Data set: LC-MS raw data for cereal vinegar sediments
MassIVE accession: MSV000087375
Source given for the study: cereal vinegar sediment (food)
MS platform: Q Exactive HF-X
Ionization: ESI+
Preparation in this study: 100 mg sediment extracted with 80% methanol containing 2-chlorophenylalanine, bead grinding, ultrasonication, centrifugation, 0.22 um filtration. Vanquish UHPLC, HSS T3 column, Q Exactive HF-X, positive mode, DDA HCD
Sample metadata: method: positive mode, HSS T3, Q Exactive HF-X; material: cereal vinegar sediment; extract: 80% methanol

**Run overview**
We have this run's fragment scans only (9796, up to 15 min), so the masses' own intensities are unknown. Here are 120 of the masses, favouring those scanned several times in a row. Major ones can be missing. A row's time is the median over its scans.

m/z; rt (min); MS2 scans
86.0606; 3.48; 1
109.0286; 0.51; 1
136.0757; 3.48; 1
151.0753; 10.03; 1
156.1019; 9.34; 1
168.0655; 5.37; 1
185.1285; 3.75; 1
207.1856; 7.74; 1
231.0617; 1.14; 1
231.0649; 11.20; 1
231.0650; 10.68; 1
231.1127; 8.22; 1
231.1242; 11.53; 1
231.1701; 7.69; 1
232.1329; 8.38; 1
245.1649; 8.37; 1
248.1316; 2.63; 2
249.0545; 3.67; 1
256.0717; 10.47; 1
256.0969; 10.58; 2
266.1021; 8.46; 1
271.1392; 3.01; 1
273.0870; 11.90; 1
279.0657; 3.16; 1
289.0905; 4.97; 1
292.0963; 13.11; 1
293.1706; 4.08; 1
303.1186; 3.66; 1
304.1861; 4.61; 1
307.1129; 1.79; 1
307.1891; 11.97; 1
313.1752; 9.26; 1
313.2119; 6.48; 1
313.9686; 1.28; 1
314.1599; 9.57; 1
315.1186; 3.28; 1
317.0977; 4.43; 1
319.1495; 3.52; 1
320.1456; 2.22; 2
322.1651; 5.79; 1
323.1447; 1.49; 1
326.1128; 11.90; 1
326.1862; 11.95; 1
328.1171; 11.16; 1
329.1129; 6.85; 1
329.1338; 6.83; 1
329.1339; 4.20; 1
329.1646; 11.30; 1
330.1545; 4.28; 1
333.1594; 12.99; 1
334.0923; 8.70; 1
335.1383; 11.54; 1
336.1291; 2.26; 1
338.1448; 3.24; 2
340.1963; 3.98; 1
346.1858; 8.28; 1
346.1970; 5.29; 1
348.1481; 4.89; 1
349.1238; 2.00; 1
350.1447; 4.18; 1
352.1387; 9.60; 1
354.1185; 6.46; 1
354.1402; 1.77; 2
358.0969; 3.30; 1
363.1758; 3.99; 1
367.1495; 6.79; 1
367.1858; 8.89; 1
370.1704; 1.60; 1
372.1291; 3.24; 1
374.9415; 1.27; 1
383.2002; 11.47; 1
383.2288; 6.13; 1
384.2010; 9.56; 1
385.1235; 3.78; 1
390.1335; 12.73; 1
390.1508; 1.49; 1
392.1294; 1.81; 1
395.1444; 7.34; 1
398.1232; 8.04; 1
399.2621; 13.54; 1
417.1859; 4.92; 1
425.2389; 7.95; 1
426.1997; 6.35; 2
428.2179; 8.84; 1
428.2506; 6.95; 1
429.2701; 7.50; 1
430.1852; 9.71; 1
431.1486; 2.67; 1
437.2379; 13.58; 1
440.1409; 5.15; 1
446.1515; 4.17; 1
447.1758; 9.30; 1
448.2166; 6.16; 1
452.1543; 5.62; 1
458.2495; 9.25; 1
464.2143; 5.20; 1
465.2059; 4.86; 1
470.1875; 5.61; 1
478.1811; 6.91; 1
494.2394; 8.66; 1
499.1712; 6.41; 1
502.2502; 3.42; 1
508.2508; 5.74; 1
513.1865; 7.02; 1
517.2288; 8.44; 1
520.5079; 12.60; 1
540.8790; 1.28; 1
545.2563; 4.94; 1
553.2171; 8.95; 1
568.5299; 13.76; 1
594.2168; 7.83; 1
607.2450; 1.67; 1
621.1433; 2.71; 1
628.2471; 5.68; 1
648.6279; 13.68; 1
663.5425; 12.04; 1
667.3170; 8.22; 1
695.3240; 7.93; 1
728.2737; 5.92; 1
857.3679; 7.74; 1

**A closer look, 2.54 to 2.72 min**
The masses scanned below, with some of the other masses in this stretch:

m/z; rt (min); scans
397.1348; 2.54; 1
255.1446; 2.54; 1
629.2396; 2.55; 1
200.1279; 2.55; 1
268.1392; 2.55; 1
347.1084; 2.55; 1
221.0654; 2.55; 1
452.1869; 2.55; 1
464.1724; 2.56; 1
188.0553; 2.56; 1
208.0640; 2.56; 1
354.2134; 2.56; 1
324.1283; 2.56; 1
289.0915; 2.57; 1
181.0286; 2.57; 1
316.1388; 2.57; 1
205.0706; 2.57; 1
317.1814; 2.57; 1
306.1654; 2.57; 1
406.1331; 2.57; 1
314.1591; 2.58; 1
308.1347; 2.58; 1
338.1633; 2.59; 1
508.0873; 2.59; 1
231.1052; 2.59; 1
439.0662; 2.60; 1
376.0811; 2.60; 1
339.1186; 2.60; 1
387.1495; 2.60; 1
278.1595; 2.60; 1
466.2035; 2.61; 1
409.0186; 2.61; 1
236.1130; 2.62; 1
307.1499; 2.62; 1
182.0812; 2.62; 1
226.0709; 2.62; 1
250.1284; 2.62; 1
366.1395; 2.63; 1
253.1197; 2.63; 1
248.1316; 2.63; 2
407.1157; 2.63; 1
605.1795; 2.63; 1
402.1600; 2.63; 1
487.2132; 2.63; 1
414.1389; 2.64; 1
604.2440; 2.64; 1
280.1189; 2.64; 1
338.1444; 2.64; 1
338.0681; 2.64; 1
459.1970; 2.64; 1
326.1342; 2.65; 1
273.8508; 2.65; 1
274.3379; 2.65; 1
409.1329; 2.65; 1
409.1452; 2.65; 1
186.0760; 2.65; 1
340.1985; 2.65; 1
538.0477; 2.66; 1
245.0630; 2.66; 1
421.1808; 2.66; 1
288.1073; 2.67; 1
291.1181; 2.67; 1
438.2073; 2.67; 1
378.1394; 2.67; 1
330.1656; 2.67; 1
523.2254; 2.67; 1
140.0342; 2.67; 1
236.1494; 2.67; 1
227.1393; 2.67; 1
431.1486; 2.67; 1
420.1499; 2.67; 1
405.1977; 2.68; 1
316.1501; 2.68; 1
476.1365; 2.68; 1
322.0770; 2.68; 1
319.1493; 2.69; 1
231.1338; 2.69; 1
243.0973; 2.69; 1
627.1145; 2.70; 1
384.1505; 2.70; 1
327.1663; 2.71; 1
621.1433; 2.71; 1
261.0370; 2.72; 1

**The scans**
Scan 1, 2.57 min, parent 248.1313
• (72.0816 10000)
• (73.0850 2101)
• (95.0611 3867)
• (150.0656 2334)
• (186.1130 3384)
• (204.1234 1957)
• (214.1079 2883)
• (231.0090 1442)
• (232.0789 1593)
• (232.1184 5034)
Low-mass fragments fit 72.0816 C4H10N+.

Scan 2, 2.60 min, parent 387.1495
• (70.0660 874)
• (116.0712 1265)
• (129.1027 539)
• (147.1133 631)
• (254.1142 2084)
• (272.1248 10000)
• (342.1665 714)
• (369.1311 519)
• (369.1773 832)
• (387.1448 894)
Low-mass fragments fit 147.1133 C6H15N2O2+, 129.1027 C6H13N2O+, 116.0712 C5H10NO2+, 70.0660 C4H8N+.

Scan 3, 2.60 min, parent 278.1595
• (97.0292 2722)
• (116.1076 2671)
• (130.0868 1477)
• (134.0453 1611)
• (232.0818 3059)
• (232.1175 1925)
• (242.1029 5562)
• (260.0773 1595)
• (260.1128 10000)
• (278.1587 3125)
Precursor loses C6H10O5 to 116.1076. Low-mass fragments fit 130.0868 C6H12NO2+, 116.1076 C6H14NO+.

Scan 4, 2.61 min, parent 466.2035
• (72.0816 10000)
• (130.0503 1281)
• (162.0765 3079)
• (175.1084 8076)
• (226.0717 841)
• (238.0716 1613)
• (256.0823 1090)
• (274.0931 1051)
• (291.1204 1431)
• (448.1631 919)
Low-mass fragments fit 130.0503 C5H8NO3+, 72.0816 C4H10N+. Formula candidates: C18H32N3O11+, score 0.32.

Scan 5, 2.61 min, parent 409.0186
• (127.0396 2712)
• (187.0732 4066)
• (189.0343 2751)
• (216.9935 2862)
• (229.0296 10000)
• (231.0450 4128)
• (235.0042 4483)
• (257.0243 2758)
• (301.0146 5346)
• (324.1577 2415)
Low-mass fragments fit 127.0396 C6H7O3+.

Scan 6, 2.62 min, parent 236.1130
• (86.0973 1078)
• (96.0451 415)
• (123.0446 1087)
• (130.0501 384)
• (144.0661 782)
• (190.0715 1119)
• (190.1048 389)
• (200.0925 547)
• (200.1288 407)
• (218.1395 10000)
Ion C9H18NO6+, likely [M+H]+ of C9H17NO6; structure open. Much of the strong signal is not assigned to this ion.

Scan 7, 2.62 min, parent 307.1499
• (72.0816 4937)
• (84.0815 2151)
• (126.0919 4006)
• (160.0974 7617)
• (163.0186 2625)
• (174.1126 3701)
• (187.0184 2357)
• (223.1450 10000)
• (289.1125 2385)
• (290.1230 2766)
Ion formula probably C12H23N2O7+.
Fragment ions:
- 72.0816: C4H10N+
- 84.0815: C5H10N+
- 126.0919: C7H12NO+
- 160.0974: C7H14NO3+
- 174.1126: C8H16NO3+

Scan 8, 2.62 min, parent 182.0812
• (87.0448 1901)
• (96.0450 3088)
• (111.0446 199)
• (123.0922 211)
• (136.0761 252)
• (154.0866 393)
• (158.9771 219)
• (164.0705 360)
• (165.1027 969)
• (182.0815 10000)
Ion formula C9H12NO3+; adduct and structure open.
Fragment ions:
- 87.0448: C4H7O2+ (loss of C5H5NO)
- 96.0450: C5H6NO+ (loss of C4H6O2)
- 111.0446: C6H7O2+ (loss of C3H5NO)
- 136.0761: C8H10NO+ (loss of CH2O2)
- 154.0866: C8H12NO2+ (loss of CO)
- 164.0705: C9H10NO2+ (loss of H2O)
- 182.0815: C9H12NO3+ (precursor)

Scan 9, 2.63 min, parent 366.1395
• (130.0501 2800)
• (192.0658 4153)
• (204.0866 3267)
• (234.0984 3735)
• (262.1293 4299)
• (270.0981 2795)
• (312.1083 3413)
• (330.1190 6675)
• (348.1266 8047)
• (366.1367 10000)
Precursor loses 2 H2O to 330.1190, 3 H2O to 312.1083, C5H8O4 to 234.0984, C6H10O5 to 204.0866. Low-mass fragments fit 130.0501 C5H8NO3+.

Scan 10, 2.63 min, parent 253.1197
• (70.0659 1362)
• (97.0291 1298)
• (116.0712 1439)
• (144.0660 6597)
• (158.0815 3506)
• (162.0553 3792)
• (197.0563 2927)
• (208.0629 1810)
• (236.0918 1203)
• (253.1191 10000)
Ion formula probably C12H17N2O4+.
Fragment ions:
- 70.0659: C4H8N+
- 97.0291: C5H5O2+
- 116.0712: C5H10NO2+
- 144.0660: C6H10NO3+
- 158.0815: C7H12NO3+ (loss of C5H5NO)
- 162.0553: C9H8NO2+ (loss of C3H9NO2)
- 197.0563: C8H9N2O4+ (loss of C4H8)
- 236.0918: C12H14NO4+ (loss of NH3)
- 253.1191: C12H17N2O4+ (precursor)

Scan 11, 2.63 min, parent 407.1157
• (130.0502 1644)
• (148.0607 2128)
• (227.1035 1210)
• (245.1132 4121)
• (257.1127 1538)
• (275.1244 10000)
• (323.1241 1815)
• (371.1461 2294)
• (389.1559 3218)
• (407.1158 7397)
Low-mass fragments fit 130.0502 C5H8NO3+.

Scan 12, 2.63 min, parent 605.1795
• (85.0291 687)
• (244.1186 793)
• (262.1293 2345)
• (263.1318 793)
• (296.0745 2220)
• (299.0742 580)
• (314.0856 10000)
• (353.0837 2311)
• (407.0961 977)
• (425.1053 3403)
Low-mass fragments fit 85.0291 C4H5O2+. Formula candidates: C22H34N2NaO16+, score 0.10.

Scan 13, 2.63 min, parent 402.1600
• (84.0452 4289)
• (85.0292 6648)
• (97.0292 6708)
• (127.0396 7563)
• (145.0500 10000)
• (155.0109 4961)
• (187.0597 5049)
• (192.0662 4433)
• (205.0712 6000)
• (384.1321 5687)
Ion formula probably C14H28NO12+.
Fragment ions:
- 85.0292: C4H5O2+
- 97.0292: C5H5O2+
- 127.0396: C6H7O3+
- 145.0500: C6H9O4+
- 192.0662: C10H10NO3+
- 205.0712: C8H13O6+

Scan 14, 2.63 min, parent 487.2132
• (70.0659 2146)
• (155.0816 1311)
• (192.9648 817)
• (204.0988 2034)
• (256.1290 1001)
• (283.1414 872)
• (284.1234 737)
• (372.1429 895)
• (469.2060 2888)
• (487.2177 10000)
Precursor loses H2O to 469.2060. Low-mass fragments fit 70.0659 C4H8N+.

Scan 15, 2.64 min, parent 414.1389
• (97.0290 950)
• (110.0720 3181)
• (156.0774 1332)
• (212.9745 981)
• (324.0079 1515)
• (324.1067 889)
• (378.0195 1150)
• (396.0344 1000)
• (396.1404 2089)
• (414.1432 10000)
Low-mass fragments fit 156.0774 C6H10N3O2+, 110.0720 C5H8N3+, 97.0290 C5H5O2+.

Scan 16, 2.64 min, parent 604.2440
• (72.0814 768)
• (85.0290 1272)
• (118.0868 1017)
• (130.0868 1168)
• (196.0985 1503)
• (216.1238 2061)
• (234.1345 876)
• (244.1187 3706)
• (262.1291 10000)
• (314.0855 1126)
Ion C23H42NO17+, likely [M+H]+ of C23H41NO17; structure open.
Fragment ions:
- 72.0814: C4H10N+
- 85.0290: C4H5O2+
- 118.0868: C5H12NO2+
- 130.0868: C6H12NO2+
- 196.0985: C10H14NO3+
- 216.1238: C10H18NO4+
- 234.1345: C10H20NO5+
- 244.1187: C11H18NO5+
- 262.1291: C11H20NO6+

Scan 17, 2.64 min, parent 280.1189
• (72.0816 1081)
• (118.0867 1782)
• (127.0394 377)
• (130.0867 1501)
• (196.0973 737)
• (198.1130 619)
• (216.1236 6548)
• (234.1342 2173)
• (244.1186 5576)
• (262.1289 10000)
Low-mass fragments fit 130.0867 C6H12NO2+, 118.0867 C5H12NO2+, 72.0816 C4H10N+.

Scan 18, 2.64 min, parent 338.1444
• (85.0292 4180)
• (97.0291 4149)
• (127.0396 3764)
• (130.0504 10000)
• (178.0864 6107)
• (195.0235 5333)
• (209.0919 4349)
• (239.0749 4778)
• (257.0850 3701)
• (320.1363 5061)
Precursor loses H2O to 320.1363. Low-mass fragments fit 130.0504 C5H8NO3+, 127.0396 C6H7O3+, 97.0291 C5H5O2+, 85.0292 C4H5O2+.

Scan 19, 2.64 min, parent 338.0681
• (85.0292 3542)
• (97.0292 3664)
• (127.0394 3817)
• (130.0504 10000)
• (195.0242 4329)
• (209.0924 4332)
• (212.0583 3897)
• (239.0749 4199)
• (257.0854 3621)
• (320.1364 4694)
Low-mass fragments fit 130.0504 C5H8NO3+, 127.0394 C6H7O3+, 97.0292 C5H5O2+, 85.0292 C4H5O2+.

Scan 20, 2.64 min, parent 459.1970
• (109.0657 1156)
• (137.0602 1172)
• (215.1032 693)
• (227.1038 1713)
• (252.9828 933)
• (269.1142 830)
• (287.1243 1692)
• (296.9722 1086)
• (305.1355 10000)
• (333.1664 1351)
Low-mass fragments fit 109.0657 C7H9O+. Formula candidates: C20H31N2O10+, score 0.49.

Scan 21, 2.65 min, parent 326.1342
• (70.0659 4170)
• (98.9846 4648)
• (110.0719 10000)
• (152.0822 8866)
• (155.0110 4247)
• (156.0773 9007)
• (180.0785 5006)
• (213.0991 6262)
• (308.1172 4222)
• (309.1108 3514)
Formula candidates: C14H20N3O6+, score 0.72. Top candidate: [M+H]+ of C14H19N3O6. If C14H20N3O6+: assigned product ions: 156.0773 C6H10N3O2+, 152.0822 C7H10N3O+, 110.0719 C5H8N3+, 70.0659 C4H8N+.

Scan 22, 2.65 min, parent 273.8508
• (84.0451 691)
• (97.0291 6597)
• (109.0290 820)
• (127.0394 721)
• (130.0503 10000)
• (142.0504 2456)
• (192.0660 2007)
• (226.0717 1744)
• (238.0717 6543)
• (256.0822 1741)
No confident match or formula.

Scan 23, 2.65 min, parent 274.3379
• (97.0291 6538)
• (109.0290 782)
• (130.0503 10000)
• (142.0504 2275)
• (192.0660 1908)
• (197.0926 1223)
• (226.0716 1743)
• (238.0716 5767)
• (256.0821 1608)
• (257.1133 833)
Not annotated.

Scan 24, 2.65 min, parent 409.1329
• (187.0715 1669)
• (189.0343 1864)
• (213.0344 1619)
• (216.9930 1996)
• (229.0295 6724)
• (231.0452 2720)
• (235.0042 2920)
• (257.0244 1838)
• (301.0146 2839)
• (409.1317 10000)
Unknown.

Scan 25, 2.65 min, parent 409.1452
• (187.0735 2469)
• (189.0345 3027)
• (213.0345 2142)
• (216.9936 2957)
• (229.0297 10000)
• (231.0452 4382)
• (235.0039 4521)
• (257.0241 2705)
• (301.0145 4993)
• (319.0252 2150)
Unknown.

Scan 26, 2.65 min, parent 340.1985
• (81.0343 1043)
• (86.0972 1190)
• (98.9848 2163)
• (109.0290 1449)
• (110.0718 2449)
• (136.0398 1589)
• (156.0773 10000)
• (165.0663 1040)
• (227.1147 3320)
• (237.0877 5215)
Tentatively CCC(C)C(N)C(=O)NC(C)C(=O)NC(Cc1cnc[nH]1)C(=O)O or a related isomer (C15H25N5O4, [M+H]+). Class: Polypeptides.
Fragment ions:
- 81.0343: C5H5O+
- 86.0972: C5H12N+
- 109.0290: C6H5O2+
- 110.0718: C5H8N3+
- 136.0398: C7H6NO2+
- 156.0773: C6H10N3O2+
- 165.0663: C8H9N2O2+
- 227.1147: C9H15N4O3+
- 237.0877: C11H13N2O4+

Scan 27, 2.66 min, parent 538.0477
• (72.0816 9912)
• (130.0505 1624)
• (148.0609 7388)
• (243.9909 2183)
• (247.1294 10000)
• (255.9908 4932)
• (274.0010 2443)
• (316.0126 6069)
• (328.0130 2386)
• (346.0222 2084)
Low-mass fragments fit 130.0505 C5H8NO3+, 72.0816 C4H10N+.

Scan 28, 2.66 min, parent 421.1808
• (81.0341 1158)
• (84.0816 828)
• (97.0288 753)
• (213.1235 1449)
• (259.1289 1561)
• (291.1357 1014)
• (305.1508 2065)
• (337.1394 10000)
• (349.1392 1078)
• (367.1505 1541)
Ion C17H29N2O10+, likely [M+H]+ of C17H28N2O10; structure open.
Fragment ions:
- 81.0341: C5H5O+
- 84.0816: C5H10N+
- 97.0288: C5H5O2+
- 213.1235: C10H17N2O3+
- 291.1357: C15H19N2O4+
- 305.1508: C16H21N2O4+
- 349.1392: C14H23NO9+•
- 367.1505: C17H23N2O7+ (loss of 3 H2O)

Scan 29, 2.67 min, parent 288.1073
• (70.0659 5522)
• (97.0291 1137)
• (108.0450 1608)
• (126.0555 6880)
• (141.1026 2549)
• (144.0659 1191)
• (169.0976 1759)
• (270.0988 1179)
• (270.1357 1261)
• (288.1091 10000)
Ion C12H18NO7+, likely [M+H]+ of C12H17NO7; structure open. This scan alone may not settle the call.
Fragment ions:
- 70.0659: C4H8N+
- 97.0291: C5H5O2+
- 108.0450: C6H6NO+
- 126.0555: C6H8NO2+
- 144.0659: C6H10NO3+
- 270.0988: C12H16NO6+ (loss of H2O)
- 288.1091: C12H18NO7+ (precursor)

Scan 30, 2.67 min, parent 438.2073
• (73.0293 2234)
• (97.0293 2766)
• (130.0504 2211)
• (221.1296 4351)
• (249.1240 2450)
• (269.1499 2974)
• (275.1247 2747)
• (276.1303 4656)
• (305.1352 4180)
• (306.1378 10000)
Ion formula probably C17H32N3O10+. Another ion of the same compound would help confirm this.
Fragment ions:
- 73.0293: C3H5O2+
- 97.0293: C5H5O2+
- 130.0504: C5H8NO3+
- 221.1296: C12H17N2O2+
- 269.1499: C13H21N2O4+
- 275.1247: C11H19N2O6+
- 305.1352: C12H21N2O7+

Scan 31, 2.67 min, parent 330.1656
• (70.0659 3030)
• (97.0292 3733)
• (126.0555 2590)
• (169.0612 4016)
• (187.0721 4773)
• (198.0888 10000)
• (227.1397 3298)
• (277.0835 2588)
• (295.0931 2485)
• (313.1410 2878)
Precursor loses NH3 to 313.1410. Low-mass fragments fit 169.0612 C7H9N2O3+, 126.0555 C6H8NO2+, 97.0292 C5H5O2+, 70.0659 C4H8N+.

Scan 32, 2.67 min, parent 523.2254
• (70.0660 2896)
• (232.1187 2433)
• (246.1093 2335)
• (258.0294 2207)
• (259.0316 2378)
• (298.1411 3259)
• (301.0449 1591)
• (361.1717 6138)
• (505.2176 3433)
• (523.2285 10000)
Precursor loses H2O to 505.2176. Low-mass fragments fit 70.0660 C4H8N+. Formula candidates: C20H35N4O12+, score 0.09.

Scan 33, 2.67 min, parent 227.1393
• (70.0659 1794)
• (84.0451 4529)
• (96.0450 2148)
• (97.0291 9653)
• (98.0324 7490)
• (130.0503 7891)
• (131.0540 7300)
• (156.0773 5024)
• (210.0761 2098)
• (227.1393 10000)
Ion formula probably C11H19N2O3+. The call may need more than this one scan.
Fragment ions:
- 70.0659: C4H8N+
- 84.0451: C4H6NO+
- 96.0450: C5H6NO+
- 97.0291: C5H5O2+
- 130.0503: C5H8NO3+ (loss of C6H11N)
- 227.1393: C11H19N2O3+ (precursor)

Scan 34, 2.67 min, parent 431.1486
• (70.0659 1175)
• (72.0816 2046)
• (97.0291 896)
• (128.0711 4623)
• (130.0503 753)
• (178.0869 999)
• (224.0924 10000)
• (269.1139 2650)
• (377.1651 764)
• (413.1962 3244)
Low-mass fragments fit 130.0503 C5H8NO3+, 128.0711 C6H10NO2+, 97.0291 C5H5O2+, 72.0816 C4H10N+, 70.0659 C4H8N+.

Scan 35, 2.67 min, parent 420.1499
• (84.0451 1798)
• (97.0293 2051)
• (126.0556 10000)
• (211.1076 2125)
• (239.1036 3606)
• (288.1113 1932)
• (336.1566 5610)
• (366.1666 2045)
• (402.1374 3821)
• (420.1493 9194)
Low-mass fragments fit 126.0556 C6H8NO2+, 97.0293 C5H5O2+, 84.0451 C4H6NO+.

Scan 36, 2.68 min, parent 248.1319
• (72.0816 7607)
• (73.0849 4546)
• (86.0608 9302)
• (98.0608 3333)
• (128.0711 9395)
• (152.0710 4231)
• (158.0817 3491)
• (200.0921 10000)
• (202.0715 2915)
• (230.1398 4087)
Low-mass fragments fit 158.0817 C7H12NO3+, 128.0711 C6H10NO2+, 98.0608 C5H8NO+, 86.0608 C4H8NO+, 72.0816 C4H10N+.

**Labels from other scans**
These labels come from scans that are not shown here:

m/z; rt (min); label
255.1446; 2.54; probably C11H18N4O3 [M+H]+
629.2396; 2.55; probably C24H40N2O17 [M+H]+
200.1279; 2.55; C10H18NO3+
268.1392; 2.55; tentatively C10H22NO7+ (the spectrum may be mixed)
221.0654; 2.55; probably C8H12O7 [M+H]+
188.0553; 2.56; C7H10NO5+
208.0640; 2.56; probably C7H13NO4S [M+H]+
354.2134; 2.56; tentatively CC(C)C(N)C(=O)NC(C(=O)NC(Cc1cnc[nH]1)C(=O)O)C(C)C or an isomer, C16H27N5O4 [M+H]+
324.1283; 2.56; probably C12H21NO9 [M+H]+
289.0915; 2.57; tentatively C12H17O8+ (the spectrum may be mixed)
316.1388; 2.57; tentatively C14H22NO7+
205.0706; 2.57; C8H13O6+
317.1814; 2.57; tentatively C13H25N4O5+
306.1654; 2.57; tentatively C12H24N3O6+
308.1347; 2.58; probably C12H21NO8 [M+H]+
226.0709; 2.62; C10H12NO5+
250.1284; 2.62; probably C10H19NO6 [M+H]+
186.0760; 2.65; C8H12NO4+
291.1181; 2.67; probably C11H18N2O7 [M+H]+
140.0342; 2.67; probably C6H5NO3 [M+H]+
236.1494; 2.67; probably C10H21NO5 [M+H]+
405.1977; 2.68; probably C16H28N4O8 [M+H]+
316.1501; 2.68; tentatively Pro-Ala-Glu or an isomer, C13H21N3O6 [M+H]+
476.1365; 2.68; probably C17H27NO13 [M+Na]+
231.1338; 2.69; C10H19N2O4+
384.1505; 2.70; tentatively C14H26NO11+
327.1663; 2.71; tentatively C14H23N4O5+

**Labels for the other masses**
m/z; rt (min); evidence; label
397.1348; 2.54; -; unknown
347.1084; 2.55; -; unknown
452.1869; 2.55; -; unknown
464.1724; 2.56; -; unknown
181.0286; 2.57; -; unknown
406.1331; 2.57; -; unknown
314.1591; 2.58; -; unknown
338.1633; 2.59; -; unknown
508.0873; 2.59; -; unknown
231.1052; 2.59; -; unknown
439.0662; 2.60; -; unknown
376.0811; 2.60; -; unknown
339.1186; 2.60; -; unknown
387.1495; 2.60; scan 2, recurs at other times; unknown (perhaps background, or a peak's tail)
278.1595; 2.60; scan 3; unknown
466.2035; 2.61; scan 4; unknown
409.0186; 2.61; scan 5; unknown
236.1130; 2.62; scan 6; probably C9H17NO6 [M+H]+ (the spectrum may be mixed)
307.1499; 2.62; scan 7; tentatively C12H23N2O7+
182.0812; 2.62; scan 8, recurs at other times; C9H12NO3+ (perhaps background, or a peak's tail)
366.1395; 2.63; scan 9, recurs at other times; unknown (perhaps background, or a peak's tail)
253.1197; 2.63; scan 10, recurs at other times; tentatively C12H17N2O4+ (perhaps background, or a peak's tail)
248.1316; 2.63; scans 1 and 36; unknown
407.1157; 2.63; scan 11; unknown
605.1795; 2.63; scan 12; unknown
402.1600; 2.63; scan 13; tentatively C14H28NO12+
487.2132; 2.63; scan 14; unknown
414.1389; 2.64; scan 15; unknown
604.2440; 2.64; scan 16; probably C23H41NO17 [M+H]+
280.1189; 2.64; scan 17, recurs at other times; unknown (perhaps background, or a peak's tail)
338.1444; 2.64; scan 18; unknown
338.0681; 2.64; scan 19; unknown
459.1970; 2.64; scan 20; unknown
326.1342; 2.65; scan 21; unknown
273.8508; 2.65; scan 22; unknown
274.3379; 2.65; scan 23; unknown
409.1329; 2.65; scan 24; unknown
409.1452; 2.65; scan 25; unknown
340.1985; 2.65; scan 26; tentatively CCC(C)C(N)C(=O)NC(C)C(=O)NC(Cc1cnc[nH]1)C(=O)O or an isomer, C15H25N5O4 [M+H]+
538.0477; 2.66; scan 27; unknown
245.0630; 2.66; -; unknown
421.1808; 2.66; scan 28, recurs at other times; probably C17H28N2O10 [M+H]+ (perhaps background, or a peak's tail)
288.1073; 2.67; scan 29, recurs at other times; probably C12H17NO7 [M+H]+ (perhaps background, or a peak's tail)
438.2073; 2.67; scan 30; tentatively C17H32N3O10+
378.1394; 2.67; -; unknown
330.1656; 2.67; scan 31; unknown
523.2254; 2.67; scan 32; unknown
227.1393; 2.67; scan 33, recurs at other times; tentatively C11H19N2O3+ (perhaps background, or a peak's tail)
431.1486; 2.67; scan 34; unknown
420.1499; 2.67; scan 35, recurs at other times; unknown (perhaps background, or a peak's tail)
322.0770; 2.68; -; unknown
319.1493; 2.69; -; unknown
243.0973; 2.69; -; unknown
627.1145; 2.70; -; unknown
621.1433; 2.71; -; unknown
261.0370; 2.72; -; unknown